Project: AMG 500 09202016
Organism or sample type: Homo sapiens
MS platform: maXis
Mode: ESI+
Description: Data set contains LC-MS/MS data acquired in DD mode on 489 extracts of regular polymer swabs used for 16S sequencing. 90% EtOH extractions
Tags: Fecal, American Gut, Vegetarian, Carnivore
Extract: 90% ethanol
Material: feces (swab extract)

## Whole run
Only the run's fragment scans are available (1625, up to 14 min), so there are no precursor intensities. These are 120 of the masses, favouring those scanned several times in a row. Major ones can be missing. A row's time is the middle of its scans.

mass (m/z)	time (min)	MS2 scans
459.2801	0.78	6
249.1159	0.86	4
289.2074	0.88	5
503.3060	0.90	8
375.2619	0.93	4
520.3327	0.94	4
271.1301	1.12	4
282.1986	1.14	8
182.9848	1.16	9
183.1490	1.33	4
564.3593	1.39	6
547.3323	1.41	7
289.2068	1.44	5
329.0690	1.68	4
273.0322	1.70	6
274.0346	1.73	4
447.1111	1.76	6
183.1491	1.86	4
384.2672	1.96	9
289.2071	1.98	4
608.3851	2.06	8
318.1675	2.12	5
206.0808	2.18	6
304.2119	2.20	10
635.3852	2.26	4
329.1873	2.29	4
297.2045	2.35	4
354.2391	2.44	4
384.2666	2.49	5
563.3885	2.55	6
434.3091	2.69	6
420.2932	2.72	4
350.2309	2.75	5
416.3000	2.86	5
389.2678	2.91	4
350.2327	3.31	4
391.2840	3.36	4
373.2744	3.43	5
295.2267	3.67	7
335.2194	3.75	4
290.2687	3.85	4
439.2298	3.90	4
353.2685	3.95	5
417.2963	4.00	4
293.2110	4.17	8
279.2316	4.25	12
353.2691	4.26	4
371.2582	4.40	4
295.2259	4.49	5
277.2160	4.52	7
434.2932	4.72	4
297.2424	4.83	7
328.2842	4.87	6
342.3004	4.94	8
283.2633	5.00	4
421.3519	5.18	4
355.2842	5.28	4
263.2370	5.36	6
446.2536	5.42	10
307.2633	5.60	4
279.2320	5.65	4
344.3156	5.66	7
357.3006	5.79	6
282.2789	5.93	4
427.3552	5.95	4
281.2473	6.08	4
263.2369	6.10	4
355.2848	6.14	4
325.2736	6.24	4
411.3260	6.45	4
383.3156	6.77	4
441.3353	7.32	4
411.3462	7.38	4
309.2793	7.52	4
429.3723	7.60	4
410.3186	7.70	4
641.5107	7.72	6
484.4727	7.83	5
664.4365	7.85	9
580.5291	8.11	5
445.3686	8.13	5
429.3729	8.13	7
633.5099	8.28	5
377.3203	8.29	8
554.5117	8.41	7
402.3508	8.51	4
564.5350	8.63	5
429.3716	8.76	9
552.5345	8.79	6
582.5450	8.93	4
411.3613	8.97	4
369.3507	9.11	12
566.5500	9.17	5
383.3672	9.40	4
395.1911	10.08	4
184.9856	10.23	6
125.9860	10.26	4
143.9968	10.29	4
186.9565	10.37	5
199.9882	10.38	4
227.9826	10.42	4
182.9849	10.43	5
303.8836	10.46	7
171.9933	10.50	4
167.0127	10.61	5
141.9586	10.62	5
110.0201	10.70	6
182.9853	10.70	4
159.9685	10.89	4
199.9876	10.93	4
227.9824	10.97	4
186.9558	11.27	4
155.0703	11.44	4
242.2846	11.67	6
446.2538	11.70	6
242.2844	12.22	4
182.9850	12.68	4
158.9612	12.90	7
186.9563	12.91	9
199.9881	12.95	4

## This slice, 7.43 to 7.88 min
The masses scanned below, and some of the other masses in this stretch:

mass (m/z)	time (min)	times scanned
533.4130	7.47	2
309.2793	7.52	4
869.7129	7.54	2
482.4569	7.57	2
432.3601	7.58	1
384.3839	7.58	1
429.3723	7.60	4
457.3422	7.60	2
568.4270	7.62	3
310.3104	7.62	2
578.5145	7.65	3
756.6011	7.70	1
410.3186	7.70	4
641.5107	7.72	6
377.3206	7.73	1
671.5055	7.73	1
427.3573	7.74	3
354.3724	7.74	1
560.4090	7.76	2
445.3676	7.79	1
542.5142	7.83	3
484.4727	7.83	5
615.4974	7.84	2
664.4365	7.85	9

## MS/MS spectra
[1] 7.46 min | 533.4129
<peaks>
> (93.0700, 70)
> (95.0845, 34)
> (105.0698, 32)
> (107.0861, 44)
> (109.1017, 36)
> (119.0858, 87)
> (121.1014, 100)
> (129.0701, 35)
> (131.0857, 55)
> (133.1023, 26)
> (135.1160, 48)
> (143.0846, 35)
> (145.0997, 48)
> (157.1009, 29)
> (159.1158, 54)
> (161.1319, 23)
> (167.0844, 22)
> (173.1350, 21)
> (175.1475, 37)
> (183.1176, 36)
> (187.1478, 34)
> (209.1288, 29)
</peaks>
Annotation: Tentative formulas, best first: C40H53+ 0.61. Under C40H53+: peaks explained: 187.1478 C14H19+, 183.1176 C14H15+, 175.1475 C13H19+, 167.0844 C13H11+, 161.1319 C12H17+, 159.1158 C12H15+, 157.1009 C12H13+, 145.0997 C11H13+, 143.0846 C11H11+, 135.1160 C10H15+, 131.0857 C10H11+, 129.0701 C10H9+, 121.1014 C9H13+, 119.0858 C9H11+, 109.1017 C8H13+, 107.0861 C8H11+, 105.0698 C8H9+, 95.0845 C7H11+, 93.0700 C7H9+.

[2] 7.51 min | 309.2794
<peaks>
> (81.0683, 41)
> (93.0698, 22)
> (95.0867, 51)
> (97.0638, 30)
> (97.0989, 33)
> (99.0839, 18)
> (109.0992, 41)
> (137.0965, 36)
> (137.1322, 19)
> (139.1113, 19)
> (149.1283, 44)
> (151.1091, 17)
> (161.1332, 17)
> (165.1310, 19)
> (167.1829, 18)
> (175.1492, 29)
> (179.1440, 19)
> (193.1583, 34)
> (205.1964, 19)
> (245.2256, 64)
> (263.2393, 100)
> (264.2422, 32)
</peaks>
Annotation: Ion formula C20H37O2+; adduct and structure open. A better scan would help confirm this.

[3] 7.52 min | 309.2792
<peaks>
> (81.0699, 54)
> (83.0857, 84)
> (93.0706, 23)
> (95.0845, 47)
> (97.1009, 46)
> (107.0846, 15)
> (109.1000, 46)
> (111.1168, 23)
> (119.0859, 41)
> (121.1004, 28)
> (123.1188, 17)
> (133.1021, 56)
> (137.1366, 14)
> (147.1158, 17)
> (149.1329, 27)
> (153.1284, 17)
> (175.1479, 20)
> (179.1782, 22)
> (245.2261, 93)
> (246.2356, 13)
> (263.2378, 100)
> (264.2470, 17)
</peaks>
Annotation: C20H37O2+; most likely C20H36O2 as [M+H]+. No structure assigned. Estimated probability 0.95.
Peaks:
81.0699 = C6H9+
83.0857 = C6H11+
93.0706 = C7H9+
95.0845 = C7H11+
97.1009 = C7H13+
107.0846 = C8H11+
109.1000 = C8H13+
111.1168 = C8H15+
119.0859 = C9H11+
121.1004 = C9H13+
147.1158 = C11H15+
149.1329 = C11H17+
179.1782 = C13H23+
245.2261 = C18H29+
263.2378 = C18H31O+

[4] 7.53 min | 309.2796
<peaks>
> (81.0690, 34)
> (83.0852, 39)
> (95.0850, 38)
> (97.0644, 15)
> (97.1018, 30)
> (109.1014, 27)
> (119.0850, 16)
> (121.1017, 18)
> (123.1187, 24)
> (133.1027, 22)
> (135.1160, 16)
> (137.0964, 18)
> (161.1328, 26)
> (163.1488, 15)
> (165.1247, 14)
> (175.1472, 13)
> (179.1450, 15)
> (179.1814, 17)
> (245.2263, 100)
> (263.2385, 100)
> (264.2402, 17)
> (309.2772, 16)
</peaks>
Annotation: Tentatively the lipid FA 18:2 ethyl ester (C20H36O2, [M+H]+). Estimated probability 0.51.
Peaks:
81.0690 = C6H9+
83.0852 = C6H11+
95.0850 = C7H11+
97.0644 = C6H9O+
97.1018 = C7H13+
109.1014 = C8H13+
119.0850 = C9H11+
121.1017 = C9H13+
135.1160 = C10H15+
137.0964 = C9H13O+
161.1328 = C12H17+
163.1488 = C12H19+
245.2263 = C18H29+
309.2772 = C20H37O2+ precursor

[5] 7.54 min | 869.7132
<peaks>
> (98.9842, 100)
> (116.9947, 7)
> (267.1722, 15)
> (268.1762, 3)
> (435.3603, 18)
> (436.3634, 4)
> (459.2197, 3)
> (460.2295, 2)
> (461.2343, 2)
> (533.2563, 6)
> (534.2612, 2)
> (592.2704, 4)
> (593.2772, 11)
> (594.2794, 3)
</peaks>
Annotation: [2M+H]+ of C24H51O4P; best candidate, uncertain: Tris(2-ethylhexyl)phosphate, CCCCC(CC)COP(=O)(OCC(CC)CCCC)OCC(CC)CCCC. This ion alone may not settle the call. Estimated probability 0.56.
Peaks:
98.9842 = H4O4P+

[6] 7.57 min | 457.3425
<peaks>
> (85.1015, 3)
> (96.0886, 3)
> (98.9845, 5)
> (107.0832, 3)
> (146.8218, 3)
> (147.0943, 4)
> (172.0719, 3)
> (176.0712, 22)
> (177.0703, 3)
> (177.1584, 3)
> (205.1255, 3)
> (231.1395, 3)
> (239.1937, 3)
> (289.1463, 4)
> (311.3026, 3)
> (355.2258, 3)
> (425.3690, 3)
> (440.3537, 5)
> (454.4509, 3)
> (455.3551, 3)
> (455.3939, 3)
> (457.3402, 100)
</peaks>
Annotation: Ion formula probably C28H45N2O3+.

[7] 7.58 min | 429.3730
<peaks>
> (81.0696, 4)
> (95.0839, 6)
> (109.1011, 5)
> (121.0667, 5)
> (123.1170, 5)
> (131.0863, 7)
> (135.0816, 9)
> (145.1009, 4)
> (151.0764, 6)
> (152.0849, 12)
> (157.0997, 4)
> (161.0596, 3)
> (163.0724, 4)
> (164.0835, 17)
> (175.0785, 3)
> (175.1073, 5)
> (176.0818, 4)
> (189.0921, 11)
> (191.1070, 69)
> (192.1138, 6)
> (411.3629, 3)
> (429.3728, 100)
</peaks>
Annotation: Ion formula C29H49O2+; adduct and structure open. A better scan would help confirm this. Estimated probability 0.95.
Peaks:
81.0696 = C6H9+
109.1011 = C8H13+
123.1170 = C9H15+
131.0863 = C10H11+
145.1009 = C11H13+
157.0997 = C12H13+
161.0596 = C10H9O2+
164.0835 = C10H12O2+•
191.1070 = C12H15O2+
411.3629 = C29H47O+
429.3728 = C29H49O2+ precursor

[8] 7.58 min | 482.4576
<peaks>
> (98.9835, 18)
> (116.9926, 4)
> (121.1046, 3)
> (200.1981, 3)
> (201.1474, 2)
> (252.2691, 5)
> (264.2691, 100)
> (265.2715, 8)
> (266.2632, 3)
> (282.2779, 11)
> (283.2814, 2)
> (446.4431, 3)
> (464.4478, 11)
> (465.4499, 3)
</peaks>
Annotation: The fragments point to ceramide: Cer 18:1;O2/12:0, C30H59NO3, [M+H]+. Double-bond positions are not determined.
Peaks:
252.2691 = C17H34N+
264.2691 = C18H34N+
282.2779 = C18H36NO+
464.4478 = C30H58NO2+

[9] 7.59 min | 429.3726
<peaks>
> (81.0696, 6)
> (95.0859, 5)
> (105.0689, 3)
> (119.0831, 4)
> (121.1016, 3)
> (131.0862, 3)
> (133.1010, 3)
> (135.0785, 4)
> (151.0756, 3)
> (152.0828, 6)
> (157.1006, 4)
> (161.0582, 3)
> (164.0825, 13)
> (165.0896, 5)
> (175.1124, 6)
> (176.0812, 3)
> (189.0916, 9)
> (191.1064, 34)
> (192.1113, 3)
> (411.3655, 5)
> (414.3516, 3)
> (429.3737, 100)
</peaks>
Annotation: Ion formula C29H49O2+; adduct and structure open. A better scan would help confirm this. Estimated probability 0.95.
Peaks:
81.0696 = C6H9+
95.0859 = C7H11+
105.0689 = C8H9+
121.1016 = C9H13+
131.0862 = C10H11+
133.1010 = C10H13+
151.0756 = C9H11O2+
152.0828 = C9H12O2+•
157.1006 = C12H13+
164.0825 = C10H12O2+•
165.0896 = C10H13O2+
175.1124 = C12H15O+
189.0916 = C12H13O2+
191.1064 = C12H15O2+
429.3737 = C29H49O2+ precursor

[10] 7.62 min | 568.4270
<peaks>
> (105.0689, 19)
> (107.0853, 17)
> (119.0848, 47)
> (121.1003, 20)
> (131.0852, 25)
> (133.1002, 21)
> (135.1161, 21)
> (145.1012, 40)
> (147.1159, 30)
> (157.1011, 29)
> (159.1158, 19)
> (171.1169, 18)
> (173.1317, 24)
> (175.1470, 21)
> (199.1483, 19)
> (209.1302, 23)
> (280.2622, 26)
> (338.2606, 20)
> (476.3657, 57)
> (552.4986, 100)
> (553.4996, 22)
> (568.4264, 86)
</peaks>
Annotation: Small ions: 173.1317 C13H17+, 171.1169 C13H15+, 159.1158 C12H15+, 157.1011 C12H13+, 147.1159 C11H15+, 145.1012 C11H13+, 135.1161 C10H15+, 133.1002 C10H13+, 131.0852 C10H11+, 121.1003 C9H13+, 119.0848 C9H11+, 107.0853 C8H11+.

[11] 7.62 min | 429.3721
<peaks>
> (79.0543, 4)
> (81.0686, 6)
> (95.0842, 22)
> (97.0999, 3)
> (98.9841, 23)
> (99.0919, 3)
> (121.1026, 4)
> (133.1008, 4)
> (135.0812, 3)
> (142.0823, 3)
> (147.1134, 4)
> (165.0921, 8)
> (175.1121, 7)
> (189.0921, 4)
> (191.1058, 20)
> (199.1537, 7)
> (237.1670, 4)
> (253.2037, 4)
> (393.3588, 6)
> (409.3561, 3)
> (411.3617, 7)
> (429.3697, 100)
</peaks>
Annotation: Ion formula probably C29H49O2+.

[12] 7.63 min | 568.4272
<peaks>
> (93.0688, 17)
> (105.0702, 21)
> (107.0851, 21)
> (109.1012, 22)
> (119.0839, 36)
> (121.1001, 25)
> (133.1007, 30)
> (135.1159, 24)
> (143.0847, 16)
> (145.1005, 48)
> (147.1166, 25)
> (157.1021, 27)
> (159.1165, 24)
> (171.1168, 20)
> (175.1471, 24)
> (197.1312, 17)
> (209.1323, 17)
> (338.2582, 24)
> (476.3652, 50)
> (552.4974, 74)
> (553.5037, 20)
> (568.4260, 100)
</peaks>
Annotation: Small ions: 171.1168 C13H15+, 159.1165 C12H15+, 147.1166 C11H15+, 145.1005 C11H13+, 143.0847 C11H11+, 135.1159 C10H15+, 133.1007 C10H13+, 109.1012 C8H13+, 107.0851 C8H11+, 105.0702 C8H9+.

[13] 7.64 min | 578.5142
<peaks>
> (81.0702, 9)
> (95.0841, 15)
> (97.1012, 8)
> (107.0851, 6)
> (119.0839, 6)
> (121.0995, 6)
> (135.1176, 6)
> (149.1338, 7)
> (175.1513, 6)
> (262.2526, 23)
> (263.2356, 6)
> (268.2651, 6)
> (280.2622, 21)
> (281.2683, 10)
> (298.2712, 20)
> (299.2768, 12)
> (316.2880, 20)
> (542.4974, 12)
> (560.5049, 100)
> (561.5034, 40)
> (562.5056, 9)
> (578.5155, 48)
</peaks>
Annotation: C36H68NO4+; most likely C36H67NO4 as [M+H]+. No structure assigned. A better scan would help confirm this. Estimated probability 0.92.
Peaks:
81.0702 = C6H9+
97.1012 = C7H13+
107.0851 = C8H11+
135.1176 = C10H15+
262.2526 = C18H32N+
263.2356 = C18H31O+
280.2622 = C18H34NO+
298.2712 = C18H36NO2+
560.5049 = C36H66NO3+
578.5155 = C36H68NO4+ precursor

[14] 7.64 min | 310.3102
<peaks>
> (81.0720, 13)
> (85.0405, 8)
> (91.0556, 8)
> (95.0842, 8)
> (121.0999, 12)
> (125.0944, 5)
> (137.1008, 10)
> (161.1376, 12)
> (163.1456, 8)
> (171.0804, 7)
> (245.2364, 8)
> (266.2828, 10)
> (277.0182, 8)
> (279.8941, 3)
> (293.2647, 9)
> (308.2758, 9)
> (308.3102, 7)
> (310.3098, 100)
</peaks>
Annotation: Ion formula probably C20H40NO+. A better scan would help confirm this.

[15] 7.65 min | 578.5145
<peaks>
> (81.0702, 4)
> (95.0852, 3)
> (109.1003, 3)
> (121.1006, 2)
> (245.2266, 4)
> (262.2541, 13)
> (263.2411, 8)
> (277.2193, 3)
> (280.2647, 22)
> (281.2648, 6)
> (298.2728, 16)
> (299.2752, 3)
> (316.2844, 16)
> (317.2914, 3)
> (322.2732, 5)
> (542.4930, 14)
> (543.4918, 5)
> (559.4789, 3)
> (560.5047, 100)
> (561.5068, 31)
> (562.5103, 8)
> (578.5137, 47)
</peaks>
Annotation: C36H68NO4+; most likely C36H67NO4 as [M+H]+. No structure assigned. Estimated probability 0.92.
Peaks:
81.0702 = C6H9+
262.2541 = C18H32N+
280.2647 = C18H34NO+
298.2728 = C18H36NO2+
316.2844 = C18H38NO3+
322.2732 = C20H36NO2+
542.4930 = C36H64NO2+
560.5047 = C36H66NO3+
578.5137 = C36H68NO4+ precursor

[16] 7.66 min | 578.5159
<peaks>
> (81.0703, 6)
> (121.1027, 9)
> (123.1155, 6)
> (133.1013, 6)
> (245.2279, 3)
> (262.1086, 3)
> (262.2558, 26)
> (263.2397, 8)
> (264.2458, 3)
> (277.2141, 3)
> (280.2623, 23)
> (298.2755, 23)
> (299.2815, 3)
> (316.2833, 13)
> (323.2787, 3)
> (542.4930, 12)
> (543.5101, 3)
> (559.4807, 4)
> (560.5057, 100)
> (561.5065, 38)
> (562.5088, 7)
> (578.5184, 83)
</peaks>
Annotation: Precursor loses H2O to 560.5057, 2 H2O to 542.4930. Tentative formulas, best first: C36H68NO4+ 0.89. If right, neutral C36H67NO4, [M+H]+. Under C36H68NO4+: assigned product ions: 560.5057 C36H66NO3+, 542.4930 C36H64NO2+, 316.2833 C18H38NO3+, 280.2623 C18H34NO+, 133.1013 C10H13+, 123.1155 C9H15+, 81.0703 C6H9+. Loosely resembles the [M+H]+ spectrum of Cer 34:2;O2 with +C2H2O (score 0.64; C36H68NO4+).

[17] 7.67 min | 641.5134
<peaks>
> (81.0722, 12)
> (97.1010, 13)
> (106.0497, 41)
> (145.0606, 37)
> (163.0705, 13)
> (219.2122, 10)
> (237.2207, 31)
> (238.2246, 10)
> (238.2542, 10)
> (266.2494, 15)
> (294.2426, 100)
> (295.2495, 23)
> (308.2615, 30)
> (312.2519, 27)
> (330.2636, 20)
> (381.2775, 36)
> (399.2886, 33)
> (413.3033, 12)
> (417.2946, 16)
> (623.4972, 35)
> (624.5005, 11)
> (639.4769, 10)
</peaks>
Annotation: C36H69N2O7+; most likely C36H68N2O7 as [M+H]+. No structure assigned. Estimated probability 0.98.
Ranked candidates for C36H68N2O7 [M+H]+:
CC(C)CCCCCCCCCCCC(=O)OC(CCCCCCCCCCC(C)C)CC(=O)NCC(=O)NC(CO)C(=O)O, p=0.13
NAGlySer 15:0/16:0, CCCCCCCCCCCCCCC(=O)OC(CCCCCCCC)CCCCCCC(=O)NCC(=O)NC(CO)C(=O)O, p=0.11
Topostin D (D640), CCCCCCCCCCCCCC(CC(=O)NCC(=O)NC(CO)C(=O)O)OC(=O)CCCCCCCCCCCC(C)C, p=0.09
something else, p=0.67
Peaks:
97.1010 = C7H13+
106.0497 = C3H8NO3+
145.0606 = C5H9N2O3+
163.0705 = C5H11N2O4+
237.2207 = C16H29O+
294.2426 = C18H32NO2+
312.2519 = C18H34NO3+
330.2636 = C18H36NO4+
417.2946 = C21H41N2O6+
623.4972 = C36H67N2O6+

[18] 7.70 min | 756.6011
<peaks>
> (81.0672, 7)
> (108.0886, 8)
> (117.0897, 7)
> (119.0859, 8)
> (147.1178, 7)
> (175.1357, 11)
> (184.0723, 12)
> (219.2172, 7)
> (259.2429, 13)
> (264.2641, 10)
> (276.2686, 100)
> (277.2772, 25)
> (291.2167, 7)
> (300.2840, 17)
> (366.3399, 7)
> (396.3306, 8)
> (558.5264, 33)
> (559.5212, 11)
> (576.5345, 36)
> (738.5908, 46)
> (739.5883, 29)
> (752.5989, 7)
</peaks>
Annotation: C43H82NO9+; most likely C43H81NO9 as [M+H]+. No structure assigned. Estimated probability 0.74. Class: Sphingolipids.
Peaks:
117.0897 = C6H13O2+
119.0859 = C9H11+
175.1357 = C12H17N+•
259.2429 = C19H31+
276.2686 = C19H34N+
291.2167 = C15H31O5+
558.5264 = C37H68NO2+
559.5212 = C41H67+
576.5345 = C37H70NO3+
738.5908 = C43H80NO8+

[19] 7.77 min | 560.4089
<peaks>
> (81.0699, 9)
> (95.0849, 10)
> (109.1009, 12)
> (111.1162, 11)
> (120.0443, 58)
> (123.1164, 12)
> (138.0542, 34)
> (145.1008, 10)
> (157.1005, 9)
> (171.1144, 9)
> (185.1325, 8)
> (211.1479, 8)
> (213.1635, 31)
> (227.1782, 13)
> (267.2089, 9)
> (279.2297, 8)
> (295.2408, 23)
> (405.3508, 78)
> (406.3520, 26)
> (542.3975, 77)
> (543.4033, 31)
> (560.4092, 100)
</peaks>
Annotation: Ion formula probably C37H54NO3+. Estimated probability 0.78.
Ranked candidates for C37H53NO3 [M+H]+:
Debenzoylzucchini factor B, CC1(CO)CCC2(C)CCC3(C)C4=CCC5C(C)(CCC(OC(=O)c6ccc(N)cc6)C5(C)C)C4=CCC3(C)C2C1, p=0.10
something else, p=0.90
Peaks:
81.0699 = C6H9+
95.0849 = C7H11+
109.1009 = C8H13+
111.1162 = C8H15+
120.0443 = C7H6NO+
123.1164 = C9H15+
138.0542 = C7H8NO2+
145.1008 = C11H13+
157.1005 = C12H13+
185.1325 = C14H17+
211.1479 = C16H19+
213.1635 = C16H21+
227.1782 = C17H23+
267.2089 = C20H27+
279.2297 = C18H31O2+
295.2408 = C22H31+
405.3508 = C30H45+
542.3975 = C37H52NO2+
560.4092 = C37H54NO3+ precursor

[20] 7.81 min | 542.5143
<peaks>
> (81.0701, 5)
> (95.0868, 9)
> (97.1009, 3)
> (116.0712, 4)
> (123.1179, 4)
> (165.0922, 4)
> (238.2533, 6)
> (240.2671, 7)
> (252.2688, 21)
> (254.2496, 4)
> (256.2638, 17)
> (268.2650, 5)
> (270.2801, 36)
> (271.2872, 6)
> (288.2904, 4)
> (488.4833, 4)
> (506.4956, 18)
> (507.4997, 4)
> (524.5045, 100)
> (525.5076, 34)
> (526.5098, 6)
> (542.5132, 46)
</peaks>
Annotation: C33H68NO4+; most likely C33H67NO4 as [M+H]+. No structure assigned. Estimated probability 0.96. Class: Sphingolipids.
Peaks:
81.0701 = C6H9+
238.2533 = C16H32N+
240.2671 = C16H34N+
252.2688 = C17H34N+
256.2638 = C16H34NO+
270.2801 = C17H36NO+
506.4956 = C33H64NO2+
524.5045 = C33H66NO3+
542.5132 = C33H68NO4+ precursor

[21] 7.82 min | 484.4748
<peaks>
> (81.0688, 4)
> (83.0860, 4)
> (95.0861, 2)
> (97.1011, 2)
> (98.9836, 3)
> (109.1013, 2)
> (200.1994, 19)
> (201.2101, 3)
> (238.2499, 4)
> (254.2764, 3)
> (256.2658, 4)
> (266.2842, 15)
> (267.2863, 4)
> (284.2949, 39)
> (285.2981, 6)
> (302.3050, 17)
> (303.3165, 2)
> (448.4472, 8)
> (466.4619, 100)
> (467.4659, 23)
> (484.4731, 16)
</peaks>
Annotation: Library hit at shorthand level: Cer 30:0;O2 | C30H61NO3 | [M+H]+.
Peaks:
83.0860 = C6H11+
95.0861 = C7H11+
97.1011 = C7H13+
109.1013 = C8H13+
200.1994 = C12H26NO+
266.2842 = C18H36N+
284.2949 = C18H38NO+
302.3050 = C18H40NO2+
448.4472 = C30H58NO+
466.4619 = C30H60NO2+
484.4731 = C30H62NO3+ precursor

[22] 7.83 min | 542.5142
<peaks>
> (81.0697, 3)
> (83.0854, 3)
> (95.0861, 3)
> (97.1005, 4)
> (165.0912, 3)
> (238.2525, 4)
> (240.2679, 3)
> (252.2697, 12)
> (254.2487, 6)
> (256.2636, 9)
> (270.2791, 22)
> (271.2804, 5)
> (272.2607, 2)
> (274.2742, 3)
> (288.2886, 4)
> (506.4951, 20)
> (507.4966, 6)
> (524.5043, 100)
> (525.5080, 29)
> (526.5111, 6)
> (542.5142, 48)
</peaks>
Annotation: C33H68NO4+; most likely C33H67NO4 as [M+H]+. No structure assigned. Estimated probability 0.99.
Peaks:
252.2697 = C17H34N+
254.2487 = C16H32NO+
256.2636 = C16H34NO+
270.2791 = C17H36NO+
288.2886 = C17H38NO2+
506.4951 = C33H64NO2+
524.5043 = C33H66NO3+
542.5142 = C33H68NO4+ precursor

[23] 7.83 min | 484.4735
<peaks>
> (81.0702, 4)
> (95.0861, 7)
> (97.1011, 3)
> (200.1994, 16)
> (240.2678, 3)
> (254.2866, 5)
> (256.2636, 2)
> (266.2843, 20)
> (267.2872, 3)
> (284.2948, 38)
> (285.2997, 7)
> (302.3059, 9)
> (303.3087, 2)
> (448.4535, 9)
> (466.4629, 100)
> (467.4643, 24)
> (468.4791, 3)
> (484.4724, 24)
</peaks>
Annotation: Cer 30:0;O2, C30H61NO3, [M+H]+ (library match).
Peaks:
95.0861 = C7H11+
97.1011 = C7H13+
200.1994 = C12H26NO+
266.2843 = C18H36N+
284.2948 = C18H38NO+
302.3059 = C18H40NO2+
448.4535 = C30H58NO+
466.4629 = C30H60NO2+
484.4724 = C30H62NO3+ precursor

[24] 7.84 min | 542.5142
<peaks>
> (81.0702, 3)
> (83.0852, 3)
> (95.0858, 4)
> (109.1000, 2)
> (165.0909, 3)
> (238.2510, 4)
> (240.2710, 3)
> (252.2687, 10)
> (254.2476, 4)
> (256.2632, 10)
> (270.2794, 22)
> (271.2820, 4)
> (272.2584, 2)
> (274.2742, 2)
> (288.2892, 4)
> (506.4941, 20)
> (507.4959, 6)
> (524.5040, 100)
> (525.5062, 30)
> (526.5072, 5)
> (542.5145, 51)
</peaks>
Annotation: C33H68NO4+; most likely C33H67NO4 as [M+H]+. No structure assigned. Estimated probability 0.98.
Peaks:
238.2510 = C16H32N+
252.2687 = C17H34N+
256.2632 = C16H34NO+
270.2794 = C17H36NO+
506.4941 = C33H64NO2+
524.5040 = C33H66NO3+
542.5145 = C33H68NO4+ precursor

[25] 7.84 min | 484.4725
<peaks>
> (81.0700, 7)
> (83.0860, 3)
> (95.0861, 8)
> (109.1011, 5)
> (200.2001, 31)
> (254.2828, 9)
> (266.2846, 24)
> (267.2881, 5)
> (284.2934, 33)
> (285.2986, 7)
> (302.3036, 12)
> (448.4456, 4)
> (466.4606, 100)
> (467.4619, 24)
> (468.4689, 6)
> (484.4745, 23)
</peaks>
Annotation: [M+H]+ of Cer 30:0;O2, C30H61NO3; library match, given at the level the spectrum supports.
Peaks:
83.0860 = C6H11+
95.0861 = C7H11+
109.1011 = C8H13+
200.2001 = C12H26NO+
254.2828 = C17H36N+
266.2846 = C18H36N+
284.2934 = C18H38NO+
302.3036 = C18H40NO2+
466.4606 = C30H60NO2+
484.4745 = C30H62NO3+ precursor

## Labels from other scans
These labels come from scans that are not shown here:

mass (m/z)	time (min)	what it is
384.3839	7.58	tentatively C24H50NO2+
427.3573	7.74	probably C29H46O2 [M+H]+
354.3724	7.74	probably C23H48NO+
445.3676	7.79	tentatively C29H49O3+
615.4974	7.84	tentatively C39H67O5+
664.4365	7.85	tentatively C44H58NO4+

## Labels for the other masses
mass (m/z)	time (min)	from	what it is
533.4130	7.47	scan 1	unassigned
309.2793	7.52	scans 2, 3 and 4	tentatively FA 18:2 ethyl ester, C20H36O2 [M+H]+
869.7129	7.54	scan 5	tentatively Tris(2-ethylhexyl)phosphate, C24H51O4P [2M+H]+, usually a lab contaminant
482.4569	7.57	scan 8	Cer 18:1;O2/12:0, C30H59NO3 [M+H]+
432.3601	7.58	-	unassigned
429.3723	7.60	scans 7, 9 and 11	probably C29H49O2+
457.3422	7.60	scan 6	tentatively C28H45N2O3+
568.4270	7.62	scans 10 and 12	unassigned
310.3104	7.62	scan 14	tentatively C20H40NO+
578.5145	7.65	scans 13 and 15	probably C36H67NO4 [M+H]+
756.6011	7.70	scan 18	probably C43H81NO9 [M+H]+
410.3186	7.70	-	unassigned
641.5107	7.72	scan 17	probably C36H68N2O7 [M+H]+
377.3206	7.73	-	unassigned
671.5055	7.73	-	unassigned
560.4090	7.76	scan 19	tentatively C37H54NO3+
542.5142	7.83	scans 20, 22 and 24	probably C33H67NO4 [M+H]+
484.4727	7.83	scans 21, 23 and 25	putatively Cer 30:0;O2, C30H61NO3 [M+H]+